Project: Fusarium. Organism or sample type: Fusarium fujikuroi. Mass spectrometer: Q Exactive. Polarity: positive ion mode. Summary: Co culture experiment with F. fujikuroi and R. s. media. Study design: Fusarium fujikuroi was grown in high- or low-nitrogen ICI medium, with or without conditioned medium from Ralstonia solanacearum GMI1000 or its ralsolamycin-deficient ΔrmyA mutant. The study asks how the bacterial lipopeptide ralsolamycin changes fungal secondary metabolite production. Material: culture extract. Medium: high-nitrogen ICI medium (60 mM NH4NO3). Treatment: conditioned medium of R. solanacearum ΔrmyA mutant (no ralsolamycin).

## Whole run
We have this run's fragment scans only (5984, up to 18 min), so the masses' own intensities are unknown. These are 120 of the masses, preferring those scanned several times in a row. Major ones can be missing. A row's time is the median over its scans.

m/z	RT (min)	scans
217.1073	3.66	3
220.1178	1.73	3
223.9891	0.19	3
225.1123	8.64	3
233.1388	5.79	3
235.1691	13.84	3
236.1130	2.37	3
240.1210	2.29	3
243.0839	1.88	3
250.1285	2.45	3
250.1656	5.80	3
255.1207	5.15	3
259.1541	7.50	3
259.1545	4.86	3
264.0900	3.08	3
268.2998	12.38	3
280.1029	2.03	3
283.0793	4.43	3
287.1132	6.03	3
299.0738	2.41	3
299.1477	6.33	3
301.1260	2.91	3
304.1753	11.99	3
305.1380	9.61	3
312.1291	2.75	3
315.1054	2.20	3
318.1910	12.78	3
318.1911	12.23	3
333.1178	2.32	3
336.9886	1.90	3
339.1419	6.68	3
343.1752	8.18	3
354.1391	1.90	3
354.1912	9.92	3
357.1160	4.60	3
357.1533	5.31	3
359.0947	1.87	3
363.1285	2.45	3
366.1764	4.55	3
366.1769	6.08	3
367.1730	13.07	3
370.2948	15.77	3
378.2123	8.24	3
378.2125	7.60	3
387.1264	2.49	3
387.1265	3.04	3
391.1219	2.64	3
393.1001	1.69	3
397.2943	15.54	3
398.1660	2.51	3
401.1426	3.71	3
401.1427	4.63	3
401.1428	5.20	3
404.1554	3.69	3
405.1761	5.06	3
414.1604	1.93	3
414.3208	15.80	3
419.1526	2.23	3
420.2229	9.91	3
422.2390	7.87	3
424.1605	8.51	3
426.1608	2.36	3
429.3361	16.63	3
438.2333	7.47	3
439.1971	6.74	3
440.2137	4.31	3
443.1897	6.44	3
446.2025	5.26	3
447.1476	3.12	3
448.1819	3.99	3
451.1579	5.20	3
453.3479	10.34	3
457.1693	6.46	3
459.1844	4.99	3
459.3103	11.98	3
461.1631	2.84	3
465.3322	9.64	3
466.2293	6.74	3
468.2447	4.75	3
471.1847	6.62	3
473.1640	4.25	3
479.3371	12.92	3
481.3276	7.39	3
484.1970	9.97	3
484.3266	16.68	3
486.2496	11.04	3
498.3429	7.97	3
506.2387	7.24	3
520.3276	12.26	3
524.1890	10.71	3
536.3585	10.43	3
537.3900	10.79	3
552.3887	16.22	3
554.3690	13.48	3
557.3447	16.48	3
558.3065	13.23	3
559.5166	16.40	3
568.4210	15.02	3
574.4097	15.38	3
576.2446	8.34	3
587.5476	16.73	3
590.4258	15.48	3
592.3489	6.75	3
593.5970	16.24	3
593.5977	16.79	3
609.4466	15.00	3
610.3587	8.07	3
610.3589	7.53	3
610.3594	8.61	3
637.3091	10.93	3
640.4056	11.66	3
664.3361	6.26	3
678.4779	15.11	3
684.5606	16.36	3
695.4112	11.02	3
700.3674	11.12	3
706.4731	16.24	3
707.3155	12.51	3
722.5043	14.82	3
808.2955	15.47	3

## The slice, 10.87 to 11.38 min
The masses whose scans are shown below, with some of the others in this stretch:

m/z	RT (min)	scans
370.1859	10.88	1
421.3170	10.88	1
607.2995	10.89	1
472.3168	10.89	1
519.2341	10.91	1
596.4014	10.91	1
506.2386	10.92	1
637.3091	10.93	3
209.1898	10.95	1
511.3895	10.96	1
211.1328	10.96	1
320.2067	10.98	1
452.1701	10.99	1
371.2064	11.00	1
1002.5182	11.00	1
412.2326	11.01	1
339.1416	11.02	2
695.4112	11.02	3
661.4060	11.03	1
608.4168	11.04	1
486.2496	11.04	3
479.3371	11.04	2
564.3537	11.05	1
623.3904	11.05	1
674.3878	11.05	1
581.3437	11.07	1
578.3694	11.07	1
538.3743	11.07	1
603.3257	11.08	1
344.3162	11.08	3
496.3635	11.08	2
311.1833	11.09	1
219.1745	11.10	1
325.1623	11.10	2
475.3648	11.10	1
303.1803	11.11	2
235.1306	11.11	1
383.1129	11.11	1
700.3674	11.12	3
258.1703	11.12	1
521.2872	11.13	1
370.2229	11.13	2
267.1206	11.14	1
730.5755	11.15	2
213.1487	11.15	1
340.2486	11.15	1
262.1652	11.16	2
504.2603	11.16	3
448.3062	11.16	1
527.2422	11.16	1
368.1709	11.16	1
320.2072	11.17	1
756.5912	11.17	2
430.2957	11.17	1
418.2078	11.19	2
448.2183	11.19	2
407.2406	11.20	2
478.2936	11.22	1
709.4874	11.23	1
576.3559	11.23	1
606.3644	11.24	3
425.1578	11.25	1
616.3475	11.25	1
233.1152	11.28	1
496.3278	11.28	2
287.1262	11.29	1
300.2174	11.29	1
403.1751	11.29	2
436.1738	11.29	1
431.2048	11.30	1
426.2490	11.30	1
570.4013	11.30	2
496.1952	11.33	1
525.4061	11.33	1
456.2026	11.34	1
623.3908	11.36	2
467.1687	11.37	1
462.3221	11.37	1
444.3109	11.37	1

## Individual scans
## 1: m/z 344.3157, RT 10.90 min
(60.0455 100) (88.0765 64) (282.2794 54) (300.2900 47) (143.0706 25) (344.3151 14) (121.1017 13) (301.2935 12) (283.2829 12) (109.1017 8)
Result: Fragment formulas: 300.2900 C18H38NO2+, 282.2794 C18H36NO+, 88.0765 C4H10NO+, 60.0455 C2H6NO+. The ion is C20H42NO3+. (p = 0.98).
Chance of each structure for C20H41NO3 [M+H]+: 0.39 4-(hydroxymethyl)-2-methyl-6-tetradecyl-1,3-oxazinan-5-ol, CCCCCCCCCCCCCCC1OC(C)NC(CO)C1O; 0.61 none of these

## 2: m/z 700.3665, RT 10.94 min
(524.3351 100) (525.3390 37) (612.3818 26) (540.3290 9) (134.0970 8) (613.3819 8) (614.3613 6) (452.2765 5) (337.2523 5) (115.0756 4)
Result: Neutral losses: C6H8O6 to 524.3351. Best ion formula, uncertain: C36H55NNaO11+. Another ion of the same compound would help confirm this. (p = 0.66)

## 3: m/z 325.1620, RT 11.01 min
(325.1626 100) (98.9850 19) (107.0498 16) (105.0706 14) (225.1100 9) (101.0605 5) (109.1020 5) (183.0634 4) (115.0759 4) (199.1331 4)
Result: Low-mass fragments fit 109.1020 C8H13+, 107.0498 C7H7O+, 105.0706 C8H9+, 101.0605 C5H9O2+.

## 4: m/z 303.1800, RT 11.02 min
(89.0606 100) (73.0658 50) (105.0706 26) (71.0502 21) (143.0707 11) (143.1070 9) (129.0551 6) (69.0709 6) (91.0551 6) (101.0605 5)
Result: Peaks explained: 89.0606 C4H9O2+, 73.0658 C4H9O+. Best ion formula, uncertain: C15H27O6+. (p = 0.56)

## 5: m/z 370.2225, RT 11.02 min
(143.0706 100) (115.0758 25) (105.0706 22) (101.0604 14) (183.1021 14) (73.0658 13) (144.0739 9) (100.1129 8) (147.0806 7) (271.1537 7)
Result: Ranked ion formulas (unconfirmed): C19H32NO6+, score 0.74. Under C19H32NO6+: fragment formulas: 115.0758 C6H11O2+, 105.0706 C8H9+, 101.0604 C5H9O2+.

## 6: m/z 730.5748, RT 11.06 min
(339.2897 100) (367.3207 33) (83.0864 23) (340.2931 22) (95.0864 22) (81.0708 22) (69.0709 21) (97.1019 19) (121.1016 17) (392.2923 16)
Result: Fragments: 367.3207 C23H43O3+, 339.2897 C21H39O3+, 95.0864 C7H11+, 83.0864 C6H11+. The ion is C41H81NO7P+. (p = 1.00) Likely class: Glycerophospholipids.

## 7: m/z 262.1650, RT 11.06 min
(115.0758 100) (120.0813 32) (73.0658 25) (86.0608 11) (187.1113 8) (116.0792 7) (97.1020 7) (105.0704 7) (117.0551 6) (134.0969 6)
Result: Assigned ions: 115.0758 C6H11O2+, 73.0658 C4H9O+. Best ion formula, uncertain: C12H24NO5+. (p = 0.89)

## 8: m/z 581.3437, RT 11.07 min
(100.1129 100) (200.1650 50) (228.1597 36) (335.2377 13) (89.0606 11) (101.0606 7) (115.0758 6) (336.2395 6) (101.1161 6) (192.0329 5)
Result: Low-mass fragments fit 101.0606 C5H9O2+, 100.1129 C6H14N+, 89.0606 C4H9O2+.

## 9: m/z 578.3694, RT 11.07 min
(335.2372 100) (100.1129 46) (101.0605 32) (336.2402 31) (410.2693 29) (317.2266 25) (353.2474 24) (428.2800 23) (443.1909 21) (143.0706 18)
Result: Assigned ions: 101.0605 C5H9O2+, 100.1129 C6H14N+. C32H52NO8+; most likely C32H51NO8 as [M+H]+. No structure assigned. (p = 0.82)

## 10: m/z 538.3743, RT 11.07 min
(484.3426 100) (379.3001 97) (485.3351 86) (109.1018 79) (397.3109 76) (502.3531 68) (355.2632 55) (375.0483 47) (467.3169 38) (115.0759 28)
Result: Neutral losses: 2 H2O to 502.3531, 3 H2O to 484.3426. Low-mass fragments fit 109.1018 C8H13+.

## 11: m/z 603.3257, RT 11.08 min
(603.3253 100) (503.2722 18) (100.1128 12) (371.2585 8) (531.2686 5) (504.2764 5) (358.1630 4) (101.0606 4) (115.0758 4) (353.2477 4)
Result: Low-mass fragments fit 101.0606 C5H9O2+, 100.1128 C6H14N+.

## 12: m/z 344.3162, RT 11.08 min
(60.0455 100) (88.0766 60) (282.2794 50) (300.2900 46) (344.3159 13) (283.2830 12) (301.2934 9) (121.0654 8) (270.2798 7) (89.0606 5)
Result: Fragment formulas: 300.2900 C18H38NO2+, 282.2794 C18H36NO+, 270.2798 C17H36NO+, 121.0654 C8H9O+, 88.0766 C4H10NO+, 60.0455 C2H6NO+. The ion is C20H42NO3+. (p = 0.98).
Chance of each structure for C20H41NO3 [M+H]+: 0.39 4-(hydroxymethyl)-2-methyl-6-tetradecyl-1,3-oxazinan-5-ol, CCCCCCCCCCCCCCC1OC(C)NC(CO)C1O; 0.61 none of these

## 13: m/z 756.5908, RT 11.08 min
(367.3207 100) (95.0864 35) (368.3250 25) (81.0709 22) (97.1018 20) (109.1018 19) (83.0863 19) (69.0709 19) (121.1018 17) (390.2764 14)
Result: Assigned product ions: 367.3207 C23H43O3+, 109.1018 C8H13+, 97.1018 C7H13+, 95.0864 C7H11+, 83.0863 C6H11+, 81.0709 C6H9+. C43H83NO7P+; most likely C43H82NO7P as [M+H]+. No structure assigned. (p = 0.98) Likely class: Glycerophospholipids.

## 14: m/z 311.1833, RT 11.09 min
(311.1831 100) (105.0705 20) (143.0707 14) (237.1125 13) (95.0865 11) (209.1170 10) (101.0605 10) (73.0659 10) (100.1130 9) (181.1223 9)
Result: Low-mass fragments fit 105.0705 C8H9+, 101.0605 C5H9O2+, 100.1130 C6H14N+, 95.0865 C7H11+, 73.0659 C4H9O+.

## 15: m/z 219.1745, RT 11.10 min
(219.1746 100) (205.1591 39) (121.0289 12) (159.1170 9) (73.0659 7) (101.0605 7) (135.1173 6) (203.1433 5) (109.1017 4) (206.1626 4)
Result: Assigned ions: 205.1591 C14H21O+, 159.1170 C12H15+, 73.0659 C4H9O+. The ion is C15H23O+. (p = 1.00).
Chance of each structure for C15H24O2 [M+H-H2O]+: 0.12 2,6-di-tert-butyl-4-methoxyphenol, COc1cc(C(C)(C)C)c(O)c(C(C)(C)C)c1; 0.10 3,5-Di-tert-butyl-4-hydroxybenzyl alcohol, CC(C)(C)c1cc(CO)cc(C(C)(C)C)c1O; 0.78 none of these

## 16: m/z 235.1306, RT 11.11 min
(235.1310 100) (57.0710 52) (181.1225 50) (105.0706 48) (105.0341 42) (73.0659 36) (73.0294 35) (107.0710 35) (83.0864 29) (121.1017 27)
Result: C12H20NaO3+; most likely C12H20O3 as [M+Na]+. No structure assigned. Another ion of the same compound would help confirm this. (p = 0.88)

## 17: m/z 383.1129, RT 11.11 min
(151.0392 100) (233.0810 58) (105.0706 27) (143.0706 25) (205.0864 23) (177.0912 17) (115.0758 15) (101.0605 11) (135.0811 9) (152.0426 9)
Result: Fragment formulas: 233.0810 C13H13O4+, 205.0864 C12H13O3+, 177.0912 C11H13O2+, 151.0392 C8H7O3+, 115.0758 C6H11O2+, 105.0706 C8H9+. C21H19O7+; most likely C21H18O7 as [M+H]+. No structure assigned. (p = 0.82).
Chance of each structure: 0.31 mitorubrin, CC=CC1=CC2=CC(=O)C(C)(OC(=O)c3c(C)cc(O)cc3O)C(=O)C2=CO1 as [M+H]+; 0.06 Talaraculone F, Cc1cc(O)cc(O)c1C(=O)OC1C2=COC(C=CCO)=CC2=CC(=O)C1(C)O as [M+H-H2O]+; 0.05 Purpurquinone C, CC=CC1=CC2=CC(=O)C(C)(OC(=O)c3c(C)cc(O)cc3O)C(=O)C2(O)CO1 as [M+H-H2O]+; 0.58 none of these

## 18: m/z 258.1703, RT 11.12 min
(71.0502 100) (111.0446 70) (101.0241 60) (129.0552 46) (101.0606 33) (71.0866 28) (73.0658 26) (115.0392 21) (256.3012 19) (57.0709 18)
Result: Assigned product ions: 129.0552 C6H9O3+, 111.0446 C6H7O2+, 101.0606 C5H9O2+, 101.0241 C4H5O3+, 71.0866 C5H11+, 71.0502 C4H7O+. C13H24NO4+; most likely C13H23NO4 as [M+H]+. No structure assigned. (p = 0.73)

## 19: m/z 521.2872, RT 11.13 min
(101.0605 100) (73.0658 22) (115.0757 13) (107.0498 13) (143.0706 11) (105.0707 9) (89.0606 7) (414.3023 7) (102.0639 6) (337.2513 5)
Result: Best ion formula, uncertain: C27H41N2O8+. Another ion of the same compound would help confirm this. (p = 0.66)

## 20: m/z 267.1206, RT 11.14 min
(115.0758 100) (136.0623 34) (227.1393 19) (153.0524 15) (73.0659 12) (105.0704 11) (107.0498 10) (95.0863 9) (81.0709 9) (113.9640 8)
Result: Best ion formula, uncertain: C12H20NaO5+. The call may need more than this one scan. (p = 0.64)

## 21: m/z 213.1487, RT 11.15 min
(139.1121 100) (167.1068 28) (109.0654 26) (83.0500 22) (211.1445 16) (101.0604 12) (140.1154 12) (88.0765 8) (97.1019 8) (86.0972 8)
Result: Elutes with scan 16, and the two masses fit one molecule, C12H20O3, as [M+Na]+ there and [M+H]+ here. The ion is then C12H21O3+.

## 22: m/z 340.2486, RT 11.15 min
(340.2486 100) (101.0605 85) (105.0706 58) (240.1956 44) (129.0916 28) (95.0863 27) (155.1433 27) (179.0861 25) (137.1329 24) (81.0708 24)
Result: Best ion formula, uncertain: C19H34NO4+. (p = 0.77)

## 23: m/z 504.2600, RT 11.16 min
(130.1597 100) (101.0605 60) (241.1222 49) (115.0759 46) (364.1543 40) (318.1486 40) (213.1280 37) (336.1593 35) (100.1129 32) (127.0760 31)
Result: Assigned ions: 241.1222 C16H17O2+, 213.1280 C15H17O+, 130.1597 C8H20N+, 115.0759 C6H11O2+, 101.0605 C5H9O2+, 100.1129 C6H14N+. C27H38NO8+; most likely C27H37NO8 as [M+H]+. No structure assigned. (p = 0.89)

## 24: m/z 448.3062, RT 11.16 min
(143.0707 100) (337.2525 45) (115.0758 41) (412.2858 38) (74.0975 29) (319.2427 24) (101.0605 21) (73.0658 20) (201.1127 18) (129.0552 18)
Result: Assigned ions: 412.2858 C26H38NO3+, 337.2525 C24H33O+, 319.2427 C24H31+, 115.0758 C6H11O2+, 101.0605 C5H9O2+, 74.0975 C4H12N+. The ion is C26H42NO5+. (p = 0.99)

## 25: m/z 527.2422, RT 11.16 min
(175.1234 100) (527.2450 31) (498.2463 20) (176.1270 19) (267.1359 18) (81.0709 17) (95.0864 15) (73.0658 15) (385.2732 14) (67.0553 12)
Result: Low-mass fragments fit 95.0864 C7H11+, 81.0709 C6H9+, 73.0658 C4H9O+, 67.0553 C5H7+.

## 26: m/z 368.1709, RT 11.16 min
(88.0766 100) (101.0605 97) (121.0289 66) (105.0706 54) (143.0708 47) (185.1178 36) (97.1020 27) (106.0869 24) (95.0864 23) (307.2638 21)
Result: Ranked ion formulas (unconfirmed): C18H26NO7+, score 0.58. Under C18H26NO7+: fragments: 121.0289 C7H5O2+, 105.0706 C8H9+, 101.0605 C5H9O2+.

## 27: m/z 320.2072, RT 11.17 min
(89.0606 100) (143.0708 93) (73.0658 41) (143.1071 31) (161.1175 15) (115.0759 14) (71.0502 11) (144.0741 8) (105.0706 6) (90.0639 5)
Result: Fragment formulas: 143.1071 C8H15O2+, 89.0606 C4H9O2+, 73.0658 C4H9O+. C15H30NO6+; most likely C15H26O6 as [M+NH4]+. No structure assigned. (p = 0.93)

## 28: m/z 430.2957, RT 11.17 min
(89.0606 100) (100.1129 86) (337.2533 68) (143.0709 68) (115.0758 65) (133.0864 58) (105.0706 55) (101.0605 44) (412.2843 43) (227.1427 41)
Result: Tentatively glycocholic acid, CC(CCC(=O)NCC(=O)O)C1CCC2C3C(O)CC4CC(O)CCC4(C)C3CC(O)C12C or a related isomer (C26H43NO6, [M+H-2H2O]+). (p = 0.53) Likely class: Steroids and steroid derivatives.

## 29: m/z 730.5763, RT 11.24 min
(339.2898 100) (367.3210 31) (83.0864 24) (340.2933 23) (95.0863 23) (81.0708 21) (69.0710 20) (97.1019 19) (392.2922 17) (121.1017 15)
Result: Assigned product ions: 367.3210 C23H43O3+, 339.2898 C21H39O3+, 95.0863 C7H11+, 83.0864 C6H11+. The ion is C41H81NO7P+. (p = 1.00) Likely class: Glycerophospholipids.

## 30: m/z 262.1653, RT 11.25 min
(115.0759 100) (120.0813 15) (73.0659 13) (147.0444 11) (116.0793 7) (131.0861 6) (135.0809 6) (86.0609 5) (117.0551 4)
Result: Fragments: 115.0759 C6H11O2+, 73.0659 C4H9O+. C12H24NO5+; most likely C12H20O5 as [M+NH4]+. No structure assigned. (p = 0.84)

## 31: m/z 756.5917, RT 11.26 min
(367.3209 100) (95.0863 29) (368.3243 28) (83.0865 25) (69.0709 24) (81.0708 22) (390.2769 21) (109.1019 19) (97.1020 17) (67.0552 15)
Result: Fragments: 367.3209 C23H43O3+, 95.0863 C7H11+, 83.0865 C6H11+. C43H83NO7P+; most likely C43H82NO7P as [M+H]+. No structure assigned. (p = 0.98) Likely class: Glycerophospholipids.

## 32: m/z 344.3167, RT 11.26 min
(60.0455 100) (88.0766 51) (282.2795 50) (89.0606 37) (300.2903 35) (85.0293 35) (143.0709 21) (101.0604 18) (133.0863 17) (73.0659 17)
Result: Best ion formula, uncertain: C20H42NO3+. This scan alone may not settle the call. (p = 0.82)

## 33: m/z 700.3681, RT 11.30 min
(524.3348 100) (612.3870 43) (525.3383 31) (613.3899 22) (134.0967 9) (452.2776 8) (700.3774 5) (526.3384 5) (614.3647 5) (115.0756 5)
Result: Best ion formula, uncertain: C36H55NNaO11+. Another ion of the same compound would help confirm this. (p = 0.68)

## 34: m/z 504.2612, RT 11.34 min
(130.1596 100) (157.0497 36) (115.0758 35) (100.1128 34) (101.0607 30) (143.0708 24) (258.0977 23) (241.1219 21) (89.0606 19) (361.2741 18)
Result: Peaks explained: 157.0497 C7H9O4+, 130.1596 C8H20N+. Best ion formula, uncertain: C27H38NO8+. (p = 0.56)

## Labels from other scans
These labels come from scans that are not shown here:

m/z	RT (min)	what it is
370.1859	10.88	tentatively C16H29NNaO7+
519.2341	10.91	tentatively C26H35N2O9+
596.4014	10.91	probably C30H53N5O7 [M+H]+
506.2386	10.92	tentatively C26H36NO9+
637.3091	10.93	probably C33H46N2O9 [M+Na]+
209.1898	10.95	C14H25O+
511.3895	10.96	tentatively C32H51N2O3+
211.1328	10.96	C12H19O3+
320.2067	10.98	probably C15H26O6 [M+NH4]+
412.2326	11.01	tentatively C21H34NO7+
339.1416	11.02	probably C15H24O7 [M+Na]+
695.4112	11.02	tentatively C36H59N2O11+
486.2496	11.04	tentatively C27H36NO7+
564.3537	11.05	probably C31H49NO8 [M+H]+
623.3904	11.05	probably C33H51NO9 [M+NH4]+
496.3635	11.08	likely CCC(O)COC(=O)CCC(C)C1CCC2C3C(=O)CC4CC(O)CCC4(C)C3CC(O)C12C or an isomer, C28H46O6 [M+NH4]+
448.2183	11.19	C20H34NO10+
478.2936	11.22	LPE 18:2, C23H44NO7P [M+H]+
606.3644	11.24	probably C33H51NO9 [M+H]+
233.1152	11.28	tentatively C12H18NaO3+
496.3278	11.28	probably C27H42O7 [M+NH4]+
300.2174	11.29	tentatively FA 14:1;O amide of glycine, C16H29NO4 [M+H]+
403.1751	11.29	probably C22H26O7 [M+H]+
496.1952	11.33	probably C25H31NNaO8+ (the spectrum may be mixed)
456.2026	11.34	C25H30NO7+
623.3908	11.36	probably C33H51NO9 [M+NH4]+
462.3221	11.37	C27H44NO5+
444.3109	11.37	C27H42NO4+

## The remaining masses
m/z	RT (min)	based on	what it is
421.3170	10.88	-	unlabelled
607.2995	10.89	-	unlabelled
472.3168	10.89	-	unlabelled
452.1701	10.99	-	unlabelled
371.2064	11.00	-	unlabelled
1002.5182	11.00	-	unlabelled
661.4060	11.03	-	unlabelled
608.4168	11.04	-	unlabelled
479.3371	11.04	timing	probably [M+H]+ of the molecule that gives 496.3635 (C28H46O6)
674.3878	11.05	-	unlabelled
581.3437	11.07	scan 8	unlabelled
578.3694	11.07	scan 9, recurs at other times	probably C32H51NO8 [M+H]+ (perhaps background, or a peak's tail)
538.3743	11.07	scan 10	unlabelled
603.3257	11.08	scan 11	unlabelled
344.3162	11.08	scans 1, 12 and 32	C20H42NO3+
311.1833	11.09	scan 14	unlabelled
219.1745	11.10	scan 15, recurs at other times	C15H23O+ (perhaps background, or a peak's tail)
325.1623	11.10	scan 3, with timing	probably [M+Na]+ of the molecule that gives 320.2072 (C15H26O6)
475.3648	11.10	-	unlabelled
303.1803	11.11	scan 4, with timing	probably [M+H]+ of the molecule that gives 320.2072 (C15H26O6)
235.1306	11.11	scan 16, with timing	probably [M+Na]+ of the molecule that gives 213.1487 (C12H20O3)
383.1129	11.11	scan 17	probably C21H18O7 [M+H]+
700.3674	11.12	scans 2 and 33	tentatively C36H55NNaO11+
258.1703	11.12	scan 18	probably C13H23NO4 [M+H]+
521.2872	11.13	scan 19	tentatively C27H41N2O8+
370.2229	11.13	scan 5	unlabelled
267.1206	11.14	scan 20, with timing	probably [M+Na]+ of the molecule that gives 262.1652 (C12H20O5)
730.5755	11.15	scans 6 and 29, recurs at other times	C41H81NO7P+ (perhaps background, or a peak's tail)
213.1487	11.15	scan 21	probably C12H20O3 [M+H]+
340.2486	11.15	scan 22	tentatively C19H34NO4+
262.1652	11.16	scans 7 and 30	probably C12H20O5 [M+NH4]+
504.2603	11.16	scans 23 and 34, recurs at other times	probably C27H37NO8 [M+H]+ (perhaps background, or a peak's tail)
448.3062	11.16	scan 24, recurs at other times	C26H42NO5+ (perhaps background, or a peak's tail)
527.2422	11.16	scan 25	unlabelled
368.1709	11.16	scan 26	unlabelled
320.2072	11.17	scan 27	probably C15H26O6 [M+NH4]+
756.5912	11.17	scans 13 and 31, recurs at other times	probably C43H82NO7P [M+H]+ (perhaps background, or a peak's tail)
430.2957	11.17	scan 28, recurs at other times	tentatively glycocholic acid or an isomer, C26H43NO6 [M+H-2H2O]+ (perhaps background, or a peak's tail)
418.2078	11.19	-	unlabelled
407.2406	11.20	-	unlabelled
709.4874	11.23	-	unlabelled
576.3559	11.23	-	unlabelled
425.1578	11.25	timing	probably [M+Na]+ of the molecule that gives 403.1751 (C22H26O7)
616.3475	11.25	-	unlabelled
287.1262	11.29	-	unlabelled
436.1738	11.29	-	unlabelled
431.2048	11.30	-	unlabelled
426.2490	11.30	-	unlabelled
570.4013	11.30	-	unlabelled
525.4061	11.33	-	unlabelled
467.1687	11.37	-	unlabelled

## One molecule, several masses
- At 11.08 min, 2 masses probably come from one molecule, likely CCC(O)COC(=O)CCC(C)C1CCC2C3C(=O)CC4CC(O)CCC4(C)C3CC(O)C12C or an isomer (C28H46O6): 496.3635 [M+NH4]+ and 479.3371 [M+H]+.
- At 11.15 min, 2 masses probably come from one molecule, C12H20O3: 213.1487 [M+H]+ and 235.1306 [M+Na]+.
- At 11.16 min, 2 masses probably come from one molecule, C12H20O5: 262.1652 [M+NH4]+ and 267.1206 [M+Na]+.
- At 11.17 min, 3 masses probably come from one molecule, C15H26O6: 320.2072 [M+NH4]+, 303.1803 [M+H]+ and 325.1623 [M+Na]+.
- At 11.29 min, 2 masses probably come from one molecule, C22H26O7: 403.1751 [M+H]+ and 425.1578 [M+Na]+.